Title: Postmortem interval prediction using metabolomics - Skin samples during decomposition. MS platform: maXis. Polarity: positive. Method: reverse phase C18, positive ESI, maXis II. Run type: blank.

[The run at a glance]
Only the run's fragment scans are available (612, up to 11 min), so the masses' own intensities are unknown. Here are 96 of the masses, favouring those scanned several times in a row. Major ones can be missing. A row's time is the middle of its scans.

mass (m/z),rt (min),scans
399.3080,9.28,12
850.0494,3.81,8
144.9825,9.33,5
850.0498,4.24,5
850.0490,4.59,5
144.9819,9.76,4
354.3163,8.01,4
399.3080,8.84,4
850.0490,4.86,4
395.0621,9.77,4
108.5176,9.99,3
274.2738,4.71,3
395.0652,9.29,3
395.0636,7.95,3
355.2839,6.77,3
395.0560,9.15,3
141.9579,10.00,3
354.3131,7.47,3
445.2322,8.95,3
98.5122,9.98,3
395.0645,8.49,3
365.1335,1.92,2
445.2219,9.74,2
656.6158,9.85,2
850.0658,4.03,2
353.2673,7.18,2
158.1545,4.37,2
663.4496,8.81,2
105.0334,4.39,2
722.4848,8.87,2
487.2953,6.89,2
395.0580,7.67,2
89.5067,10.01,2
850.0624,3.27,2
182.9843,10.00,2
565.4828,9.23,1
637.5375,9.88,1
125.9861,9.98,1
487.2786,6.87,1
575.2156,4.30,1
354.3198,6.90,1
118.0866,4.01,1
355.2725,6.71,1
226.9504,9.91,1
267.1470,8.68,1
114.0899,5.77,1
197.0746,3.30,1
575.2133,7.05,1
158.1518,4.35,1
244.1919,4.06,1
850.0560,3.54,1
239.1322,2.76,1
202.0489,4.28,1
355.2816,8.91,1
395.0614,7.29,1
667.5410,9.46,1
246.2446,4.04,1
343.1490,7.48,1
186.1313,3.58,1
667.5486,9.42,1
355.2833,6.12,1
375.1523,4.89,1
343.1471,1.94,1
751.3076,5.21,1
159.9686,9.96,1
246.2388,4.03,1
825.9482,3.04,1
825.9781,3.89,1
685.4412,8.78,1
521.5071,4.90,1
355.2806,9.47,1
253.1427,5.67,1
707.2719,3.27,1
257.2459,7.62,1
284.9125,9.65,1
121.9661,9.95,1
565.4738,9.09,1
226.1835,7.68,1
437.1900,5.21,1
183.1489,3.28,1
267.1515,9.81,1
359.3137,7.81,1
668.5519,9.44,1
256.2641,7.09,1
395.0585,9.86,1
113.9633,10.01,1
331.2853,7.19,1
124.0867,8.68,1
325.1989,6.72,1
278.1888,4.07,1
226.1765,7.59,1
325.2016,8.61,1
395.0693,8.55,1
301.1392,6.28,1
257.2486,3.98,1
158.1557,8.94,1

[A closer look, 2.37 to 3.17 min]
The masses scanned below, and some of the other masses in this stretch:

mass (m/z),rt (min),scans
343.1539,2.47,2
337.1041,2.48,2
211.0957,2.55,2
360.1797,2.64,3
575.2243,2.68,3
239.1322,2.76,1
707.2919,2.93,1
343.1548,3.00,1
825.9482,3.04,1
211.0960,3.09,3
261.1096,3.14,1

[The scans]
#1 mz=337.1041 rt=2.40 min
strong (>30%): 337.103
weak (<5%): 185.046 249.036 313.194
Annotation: Best ion formula, uncertain: C18H18NaO5+. Another ion of the same compound would help confirm this.

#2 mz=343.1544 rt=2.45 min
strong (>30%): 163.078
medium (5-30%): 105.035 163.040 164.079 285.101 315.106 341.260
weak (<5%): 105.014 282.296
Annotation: The ion is C20H23O5+. A better scan would help confirm this. Much of the strong signal is not assigned to this ion.

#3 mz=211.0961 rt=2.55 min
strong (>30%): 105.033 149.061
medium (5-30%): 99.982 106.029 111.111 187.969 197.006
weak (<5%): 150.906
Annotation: [M+H]+ of C11H14O4, probably 2-(2-Hydroxyethoxy)ethyl benzoate, O=C(OCCOCCO)c1ccccc1. (p = 0.70).
Candidates for C11H14O4 [M+H]+, with the chance of each:
  2-(2-Hydroxyethoxy)ethyl benzoate, O=C(OCCOCCO)c1ccccc1: 0.70
  none of these: 0.30
Fragment ions:
  m/z 149.061 C9H9O2+ (*CCOC(=O)c1ccccc1)
  m/z 105.033 C7H5O+ benzoyl

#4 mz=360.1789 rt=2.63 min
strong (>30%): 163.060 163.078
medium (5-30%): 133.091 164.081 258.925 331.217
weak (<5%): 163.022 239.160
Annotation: The ion is C20H26NO5+. A better scan would help confirm this. Much of the strong signal is not assigned to this ion.

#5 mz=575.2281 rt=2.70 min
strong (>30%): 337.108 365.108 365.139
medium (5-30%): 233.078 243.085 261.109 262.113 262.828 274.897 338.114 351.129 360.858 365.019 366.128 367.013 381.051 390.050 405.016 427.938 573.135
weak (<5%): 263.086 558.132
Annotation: Likely formula C31H36O9 ([M+Na]+, ion C31H36NaO9+). A better scan would help confirm this. (p = 0.74).
Fragment ions:
  m/z 233.078 C11H14NaO4+

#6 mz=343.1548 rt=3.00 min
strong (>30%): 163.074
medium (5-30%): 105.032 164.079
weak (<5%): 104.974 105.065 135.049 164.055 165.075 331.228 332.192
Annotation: Tentatively Di(propylene glycol) dibenzoate, CC(COCC(C)OC(=O)c1ccccc1)OC(=O)c1ccccc1 or a related isomer (C20H22O5, [M+H]+). A better scan would help confirm this. (p = 0.69).
Candidates for C20H22O5 [M+H]+, with the chance of each:
  Di(propylene glycol) dibenzoate, CC(COCC(C)OC(=O)c1ccccc1)OC(=O)c1ccccc1: 0.35
  2-(2-benzoyloxypropoxy)propyl benzoate, CC(COC(=O)c1ccccc1)OCC(C)OC(=O)c1ccccc1: 0.08
  none of these: 0.57
Fragment ions:
  m/z 163.074 C10H11O2+
  m/z 105.032 C7H5O+

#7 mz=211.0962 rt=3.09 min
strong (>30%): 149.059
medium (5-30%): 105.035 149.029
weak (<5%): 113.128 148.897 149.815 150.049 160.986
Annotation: [M+H]+ of C11H14O4, probably 2-(2-Hydroxyethoxy)ethyl benzoate, O=C(OCCOCCO)c1ccccc1. (p = 0.81).
Candidates for C11H14O4 [M+H]+, with the chance of each:
  2-(2-Hydroxyethoxy)ethyl benzoate, O=C(OCCOCCO)c1ccccc1: 0.81
  none of these: 0.19
Fragment ions:
  m/z 149.059 C9H9O2+ (*CCOC(=O)c1ccccc1)
  m/z 105.035 C7H5O+ benzoyl

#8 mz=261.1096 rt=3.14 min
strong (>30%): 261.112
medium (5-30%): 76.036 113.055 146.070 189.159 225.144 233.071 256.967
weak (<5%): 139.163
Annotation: The ion is C13H18NaO4+. Another ion of the same compound would help confirm this.

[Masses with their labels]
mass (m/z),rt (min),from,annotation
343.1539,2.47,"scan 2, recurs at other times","probably C20H23O5+ (the spectrum may be mixed) (perhaps background, or a peak's tail)"
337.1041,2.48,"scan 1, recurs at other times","tentatively C18H18NaO5+ (perhaps background, or a peak's tail)"
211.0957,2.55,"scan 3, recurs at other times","likely 2-(2-Hydroxyethoxy)ethyl benzoate, C11H14O4 [M+H]+, usually a lab contaminant (perhaps background, or a peak's tail)"
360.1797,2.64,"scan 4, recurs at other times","probably C20H26NO5+ (the spectrum may be mixed) (perhaps background, or a peak's tail)"
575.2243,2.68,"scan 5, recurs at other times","probably C31H36O9 [M+Na]+ (perhaps background, or a peak's tail)"
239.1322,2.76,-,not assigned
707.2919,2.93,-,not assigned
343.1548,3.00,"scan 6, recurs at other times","tentatively Di(propylene glycol) dibenzoate or an isomer, C20H22O5 [M+H]+, usually a lab contaminant (perhaps background, or a peak's tail)"
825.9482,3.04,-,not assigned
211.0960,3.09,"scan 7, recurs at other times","likely 2-(2-Hydroxyethoxy)ethyl benzoate, C11H14O4 [M+H]+, usually a lab contaminant (perhaps background, or a peak's tail)"
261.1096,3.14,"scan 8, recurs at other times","probably C13H18NaO4+ (perhaps background, or a peak's tail)"